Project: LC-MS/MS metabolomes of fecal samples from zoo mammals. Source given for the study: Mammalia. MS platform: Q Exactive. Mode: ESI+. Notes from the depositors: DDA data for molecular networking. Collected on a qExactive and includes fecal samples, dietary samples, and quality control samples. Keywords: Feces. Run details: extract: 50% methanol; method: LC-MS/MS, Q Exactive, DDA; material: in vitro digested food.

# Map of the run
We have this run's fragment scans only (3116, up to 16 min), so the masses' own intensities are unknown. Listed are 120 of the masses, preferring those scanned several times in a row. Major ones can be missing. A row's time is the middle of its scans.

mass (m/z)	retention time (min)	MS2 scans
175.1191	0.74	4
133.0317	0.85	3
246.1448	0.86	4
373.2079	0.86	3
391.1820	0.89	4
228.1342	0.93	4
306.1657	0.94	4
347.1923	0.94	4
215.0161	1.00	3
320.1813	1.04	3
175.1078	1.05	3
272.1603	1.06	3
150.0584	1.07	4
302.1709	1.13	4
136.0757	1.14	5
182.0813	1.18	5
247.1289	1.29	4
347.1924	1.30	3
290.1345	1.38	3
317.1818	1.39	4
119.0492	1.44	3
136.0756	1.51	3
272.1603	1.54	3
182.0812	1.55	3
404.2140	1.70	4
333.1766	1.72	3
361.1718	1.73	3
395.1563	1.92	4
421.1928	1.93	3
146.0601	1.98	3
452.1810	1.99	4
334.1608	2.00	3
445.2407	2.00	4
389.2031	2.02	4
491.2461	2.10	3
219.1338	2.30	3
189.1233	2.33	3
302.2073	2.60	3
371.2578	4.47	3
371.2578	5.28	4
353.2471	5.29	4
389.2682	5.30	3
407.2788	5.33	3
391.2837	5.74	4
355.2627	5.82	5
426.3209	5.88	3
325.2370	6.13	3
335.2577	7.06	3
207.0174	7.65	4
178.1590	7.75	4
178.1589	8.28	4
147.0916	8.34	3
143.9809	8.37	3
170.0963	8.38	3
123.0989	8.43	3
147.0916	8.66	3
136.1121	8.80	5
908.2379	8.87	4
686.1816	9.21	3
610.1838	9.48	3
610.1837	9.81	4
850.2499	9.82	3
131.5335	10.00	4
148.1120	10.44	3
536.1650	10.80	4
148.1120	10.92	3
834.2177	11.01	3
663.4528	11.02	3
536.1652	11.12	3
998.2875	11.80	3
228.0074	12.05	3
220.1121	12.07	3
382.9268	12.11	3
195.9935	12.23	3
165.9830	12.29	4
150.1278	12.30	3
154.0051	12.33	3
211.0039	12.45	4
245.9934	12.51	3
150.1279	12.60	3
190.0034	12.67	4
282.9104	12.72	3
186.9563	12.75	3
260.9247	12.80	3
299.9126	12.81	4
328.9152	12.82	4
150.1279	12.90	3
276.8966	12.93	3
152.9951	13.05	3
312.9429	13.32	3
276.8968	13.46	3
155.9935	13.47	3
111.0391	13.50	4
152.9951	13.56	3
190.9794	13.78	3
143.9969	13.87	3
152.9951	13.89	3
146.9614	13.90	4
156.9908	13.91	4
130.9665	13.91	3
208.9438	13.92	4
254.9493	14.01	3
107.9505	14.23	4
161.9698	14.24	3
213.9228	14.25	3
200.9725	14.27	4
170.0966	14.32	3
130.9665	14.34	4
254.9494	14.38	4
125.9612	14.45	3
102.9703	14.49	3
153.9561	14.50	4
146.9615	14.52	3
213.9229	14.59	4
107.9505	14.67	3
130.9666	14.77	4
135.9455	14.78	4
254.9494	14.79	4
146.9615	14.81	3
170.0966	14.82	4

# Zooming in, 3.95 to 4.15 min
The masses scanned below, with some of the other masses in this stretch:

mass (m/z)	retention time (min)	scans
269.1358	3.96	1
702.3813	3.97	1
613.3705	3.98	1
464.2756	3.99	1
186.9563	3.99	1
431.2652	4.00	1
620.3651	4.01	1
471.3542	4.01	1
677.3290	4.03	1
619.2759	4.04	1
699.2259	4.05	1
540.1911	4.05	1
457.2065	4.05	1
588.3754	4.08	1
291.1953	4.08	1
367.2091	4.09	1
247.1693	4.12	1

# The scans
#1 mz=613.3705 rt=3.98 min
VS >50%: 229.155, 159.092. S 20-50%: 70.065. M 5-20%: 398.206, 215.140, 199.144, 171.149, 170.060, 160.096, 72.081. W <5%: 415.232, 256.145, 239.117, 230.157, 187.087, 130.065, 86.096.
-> C32H49N6O6+; most likely C32H48N6O6 as [M+H]+. No structure assigned.
Peak formulas, by exact mass:
398.206 C22H28N3O4+
229.155 C11H21N2O3+
215.140 C10H19N2O3+
199.144 C10H19N2O2+
171.149 C9H19N2O+
170.060 C11H8NO+
159.092 C10H11N2+
130.065 C9H8N+
72.081 C4H10N+
70.065 C4H8N+
Possible structures for C32H48N6O6 [M+H]+ (probability):
CC(C)CC(NC(=O)C1CCCN1C(=O)C(Cc1c[nH]c2ccccc12)NC(=O)C(NC(=O)C(N)C(C)C)C(C)C)C(=O)O (in silico), p=7%
CCC(C)C(NC(=O)C1CCCN1C(=O)C(Cc1c[nH]c2ccccc12)NC(=O)C(NC(=O)C(N)C(C)C)C(C)C)C(=O)O (in silico), p=6%
none of these, p=87%

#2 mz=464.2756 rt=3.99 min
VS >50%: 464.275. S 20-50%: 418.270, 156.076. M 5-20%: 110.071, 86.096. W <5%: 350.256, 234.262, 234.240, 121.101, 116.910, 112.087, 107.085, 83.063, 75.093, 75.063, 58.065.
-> Ion formula C24H38N3O6+; adduct and structure open.
Peak formulas, by exact mass:
464.275 precursor
418.270 C23H36N3O4+ loss of CH2O2
156.076 C6H10N3O2+
121.101 C9H13+
112.087 C5H10N3+
110.071 C5H8N3+
107.085 C8H11+
86.096 C5H12N+
58.065 C3H8N+

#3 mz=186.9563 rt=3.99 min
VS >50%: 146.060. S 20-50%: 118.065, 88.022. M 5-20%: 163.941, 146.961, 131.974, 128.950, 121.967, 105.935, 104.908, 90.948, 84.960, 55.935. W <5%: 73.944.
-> Reads as iron adduct ion (FeC4H5NO4+).

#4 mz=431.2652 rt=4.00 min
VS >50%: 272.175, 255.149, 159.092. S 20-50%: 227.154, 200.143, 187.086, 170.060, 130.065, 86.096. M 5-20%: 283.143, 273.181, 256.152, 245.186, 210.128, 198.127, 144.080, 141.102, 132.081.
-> Tentatively CCC(C)C(NC(=O)C(N)Cc1c[nH]c2ccccc12)C(=O)NC(CC(C)C)C(=O)O or a related isomer (C23H34N4O4, [M+H]+).
Peak formulas, by exact mass:
283.143 C17H19N2O2+ loss of C6H16N2O2
272.175 C16H22N3O+ loss of C7H13NO3
255.149 C16H19N2O+ loss of C7H16N2O3
245.186 C12H25N2O3+ loss of C11H10N2O
227.154 C15H19N2+
210.128 C15H16N+
200.143 C14H18N+
198.127 C14H16N+
187.086 C11H11N2O+
170.060 C11H8NO+
159.092 C10H11N2+
144.080 C10H10N+
141.102 C7H13N2O+
132.081 C9H10N+
130.065 C9H8N+
86.096 C5H12N+
Possible structures for C23H34N4O4 [M+H]+ (probability):
CCC(C)C(NC(=O)C(N)Cc1c[nH]c2ccccc12)C(=O)NC(CC(C)C)C(=O)O, p=13%
CCC(C)C(NC(=O)C(CC(C)C)NC(=O)C(N)Cc1c[nH]c2ccccc12)C(=O)O, p=11%
CCC(C)C(NC(=O)C(NC(=O)C(N)Cc1c[nH]c2ccccc12)C(C)CC)C(=O)O, p=9%
CC(C)CC(NC(=O)C(CC(C)C)NC(=O)C(N)Cc1c[nH]c2ccccc12)C(=O)O, p=9%
none of these, p=58%

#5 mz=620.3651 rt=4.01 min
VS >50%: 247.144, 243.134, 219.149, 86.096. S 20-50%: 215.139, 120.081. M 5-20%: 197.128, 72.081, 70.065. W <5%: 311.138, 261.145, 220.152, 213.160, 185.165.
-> Ion formula C31H50N5O8+; adduct and structure open.
Peak formulas, by exact mass:
261.145 C11H21N2O5+
247.144 C14H19N2O2+
243.134 C11H19N2O4+
219.149 C13H19N2O+
215.139 C10H19N2O3+
213.160 C11H21N2O2+
197.128 C10H17N2O2+
120.081 C8H10N+
86.096 C5H12N+
72.081 C4H10N+
70.065 C4H8N+

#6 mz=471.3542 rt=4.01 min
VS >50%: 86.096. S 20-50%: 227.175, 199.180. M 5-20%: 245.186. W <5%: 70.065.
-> Ion formula C24H47N4O5+; adduct and structure open.
Peak formulas, by exact mass:
245.186 C12H25N2O3+
227.175 C12H23N2O2+
199.180 C11H23N2O+
86.096 C5H12N+

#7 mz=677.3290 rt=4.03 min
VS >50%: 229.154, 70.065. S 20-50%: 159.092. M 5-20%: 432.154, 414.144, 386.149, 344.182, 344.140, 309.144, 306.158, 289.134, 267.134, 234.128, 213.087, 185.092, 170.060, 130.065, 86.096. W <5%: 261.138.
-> C35H45N6O8+; most likely C35H44N6O8 as [M+H]+. No structure assigned.
Peak formulas, by exact mass:
414.144 C24H20N3O4+
386.149 C23H20N3O3+
344.182 C15H26N3O6+
344.140 C21H18N3O2+
309.144 C15H21N2O5+
306.158 C17H18N6+•
289.134 C19H17N2O+
267.134 C13H19N2O4+
234.128 C17H16N+
229.154 C11H21N2O3+
213.087 C9H13N2O4+
185.092 C8H13N2O3+
170.060 C11H8NO+
159.092 C10H11N2+
130.065 C9H8N+
86.096 C5H12N+
70.065 C4H8N+
Possible structures for C35H44N6O8 [M+H]+ (probability):
CC(C)CC(NC(=O)C1CCCN1C(=O)C(CC(=O)O)NC(=O)C(Cc1ccccc1)NC(=O)C(N)Cc1c[nH]c2ccccc12)C(=O)O (in silico), p=7%
CCC(C)C(NC(=O)C1CCCN1C(=O)C(CC(=O)O)NC(=O)C(Cc1ccccc1)NC(=O)C(N)Cc1c[nH]c2ccccc12)C(=O)O (in silico), p=6%
none of these, p=87%

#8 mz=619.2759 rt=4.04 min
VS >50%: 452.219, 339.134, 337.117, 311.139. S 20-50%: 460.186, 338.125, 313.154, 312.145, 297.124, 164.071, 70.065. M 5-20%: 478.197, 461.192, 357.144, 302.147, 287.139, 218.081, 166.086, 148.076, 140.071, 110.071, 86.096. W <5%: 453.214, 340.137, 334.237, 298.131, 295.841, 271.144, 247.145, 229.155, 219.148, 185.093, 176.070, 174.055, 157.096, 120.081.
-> C33H39N4O8+; most likely C33H38N4O8 as [M+H]+. No structure assigned.
Peak formulas, by exact mass:
478.197 C26H28N3O6+ loss of C7H11NO2
460.186 C26H26N3O5+ loss of C7H13NO3
357.144 C19H21N2O5+
339.134 C19H19N2O4+
338.125 C19H18N2O4+•
337.117 C19H17N2O4+
313.154 C18H21N2O3+
311.139 C18H19N2O3+
297.124 C17H17N2O3+
287.139 C16H19N2O3+
271.144 C16H19N2O2+
229.155 C11H21N2O3+
218.081 C12H12NO3+
176.070 C10H10NO2+
166.086 C9H12NO2+
164.071 C9H10NO2+
148.076 C9H10NO+
140.071 C7H10NO2+
110.071 C5H8N3+
86.096 C5H12N+
70.065 C4H8N+
Possible structures for C33H38N4O8 [M+H]+ (probability):
C=CC1=C(C)C(Cc2[nH]c(C3c4[nH]c(CC5NC(=O)C(C)=C5CCO)c(C)c4C(=O)C3C(=O)O)c(CCC(=O)O)c2C)NC1=O (in silico), p=17%
none of these, p=83%

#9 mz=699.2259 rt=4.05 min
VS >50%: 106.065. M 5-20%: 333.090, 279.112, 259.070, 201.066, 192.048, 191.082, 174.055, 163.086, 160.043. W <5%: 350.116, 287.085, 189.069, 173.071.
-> Ion formula C32H39N6O8S2+; adduct and structure open. Class: Peptidomimetics.
Peak formulas, by exact mass:
192.048 C10H10NOS+
191.082 C10H11N2O2+
174.055 C10H8NO2+
163.086 C9H11N2O+
160.043 C6H10NO2S+
106.065 C7H8N+

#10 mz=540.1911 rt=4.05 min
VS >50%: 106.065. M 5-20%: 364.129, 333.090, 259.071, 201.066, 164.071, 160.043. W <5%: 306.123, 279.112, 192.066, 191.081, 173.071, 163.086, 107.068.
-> C26H30N5O6S+; most likely C26H29N5O6S as [M+H]+. No structure assigned.
Peak formulas, by exact mass:
191.081 C10H11N2O2+
164.071 C9H10NO2+
160.043 C6H10NO2S+
106.065 C7H8N+

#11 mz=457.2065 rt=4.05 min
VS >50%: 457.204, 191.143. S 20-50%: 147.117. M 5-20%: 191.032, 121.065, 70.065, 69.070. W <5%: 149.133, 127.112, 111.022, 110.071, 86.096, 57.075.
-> By mass alone: 147.117 C11H15+, 121.065 C8H9O+, 70.065 C4H8N+, 69.070 C5H9+.

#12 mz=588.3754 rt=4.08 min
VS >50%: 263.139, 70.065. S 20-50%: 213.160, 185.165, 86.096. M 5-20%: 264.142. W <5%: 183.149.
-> Ion formula C31H50N5O6+; adduct and structure open.
Peak formulas, by exact mass:
263.139 C14H19N2O3+
213.160 C11H21N2O2+
185.165 C10H21N2O+
86.096 C5H12N+
70.065 C4H8N+

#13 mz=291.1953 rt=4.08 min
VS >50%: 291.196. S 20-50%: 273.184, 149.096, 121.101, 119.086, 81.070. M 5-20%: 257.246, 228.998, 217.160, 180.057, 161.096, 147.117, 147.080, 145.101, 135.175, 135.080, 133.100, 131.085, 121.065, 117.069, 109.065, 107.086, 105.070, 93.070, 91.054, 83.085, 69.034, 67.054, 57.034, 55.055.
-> Ion formula C18H27O3+; adduct and structure open.
Peak formulas, by exact mass:
291.196 precursor
273.184 C18H25O2+ loss of H2O
217.160 C15H21O+ loss of C3H6O2
161.096 C11H13O+ loss of C7H14O2
149.096 C10H13O+ loss of C8H14O2
147.117 C11H15+ loss of C7H12O3
147.080 C10H11O+ loss of C8H16O2
145.101 C11H13+ loss of C7H14O3
135.080 C9H11O+ loss of C9H16O2
133.100 C10H13+ loss of C8H14O3
131.085 C10H11+ loss of C8H16O3
121.101 C9H13+ loss of C9H14O3
121.065 C8H9O+ loss of C10H18O2
119.086 C9H11+ loss of C9H16O3
117.069 C9H9+ loss of C9H18O3
109.065 C7H9O+ loss of C11H18O2
107.086 C8H11+ loss of C10H16O3
105.070 C8H9+ loss of C10H18O3
93.070 C7H9+ loss of C11H18O3
91.054 C7H7+
83.085 C6H11+
81.070 C6H9+
69.034 C4H5O+
67.054 C5H7+
57.034 C3H5O+
55.055 C4H7+

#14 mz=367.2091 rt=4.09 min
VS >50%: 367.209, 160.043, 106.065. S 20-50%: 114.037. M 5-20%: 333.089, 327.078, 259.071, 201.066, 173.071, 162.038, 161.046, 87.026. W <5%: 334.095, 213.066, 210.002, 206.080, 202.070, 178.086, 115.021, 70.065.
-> Tentative composition C18H32NaO6+. A better scan would help confirm this. Some main peaks are unassigned, so the spectrum may be mixed.

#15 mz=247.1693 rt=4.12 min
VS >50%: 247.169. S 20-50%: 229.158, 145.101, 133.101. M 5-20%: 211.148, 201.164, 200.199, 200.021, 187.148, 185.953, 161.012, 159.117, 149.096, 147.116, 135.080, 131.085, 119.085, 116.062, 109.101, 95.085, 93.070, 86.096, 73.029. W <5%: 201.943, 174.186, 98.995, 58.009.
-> Precursor ion composition C16H23O2+; no structure assigned.
Peak formulas, by exact mass:
247.169 precursor
229.158 C16H21O+ loss of H2O
211.148 C16H19+ loss of 2 H2O
201.164 C15H21+ loss of CH2O2
187.148 C14H19+ loss of C2H4O2
159.117 C12H15+ loss of C4H8O2
149.096 C10H13O+ loss of C6H10O
147.116 C11H15+ loss of C5H8O2
145.101 C11H13+ loss of C5H10O2
135.080 C9H11O+ loss of C7H12O
133.101 C10H13+ loss of C6H10O2
131.085 C10H11+ loss of C6H12O2
119.085 C9H11+ loss of C7H12O2
116.062 C9H8+•
109.101 C8H13+ loss of C8H10O2
95.085 C7H11+ loss of C9H12O2
93.070 C7H9+ loss of C9H14O2
73.029 C3H5O2+ loss of C13H18

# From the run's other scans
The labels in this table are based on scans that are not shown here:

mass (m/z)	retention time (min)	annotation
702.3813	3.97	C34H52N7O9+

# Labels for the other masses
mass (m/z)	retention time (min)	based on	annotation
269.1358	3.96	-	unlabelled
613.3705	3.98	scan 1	probably C32H48N6O6 [M+H]+
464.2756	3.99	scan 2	C24H38N3O6+
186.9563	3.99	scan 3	probably an iron adduct ion
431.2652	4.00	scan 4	tentatively CCC(C)C(NC(=O)C(N)Cc1c[nH]c2ccccc12)C(=O)NC(CC(C)C)C(=O)O or an isomer, C23H34N4O4 [M+H]+
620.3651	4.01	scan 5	C31H50N5O8+
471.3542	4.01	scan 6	C24H47N4O5+
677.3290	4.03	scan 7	probably C35H44N6O8 [M+H]+
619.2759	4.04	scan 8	probably C33H38N4O8 [M+H]+
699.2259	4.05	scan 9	C32H39N6O8S2+
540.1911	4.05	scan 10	probably C26H29N5O6S [M+H]+
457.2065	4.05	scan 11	unlabelled
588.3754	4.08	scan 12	C31H50N5O6+
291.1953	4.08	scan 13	C18H27O3+
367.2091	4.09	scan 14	tentatively C18H32NaO6+ (the spectrum may be mixed)
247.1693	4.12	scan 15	C16H23O2+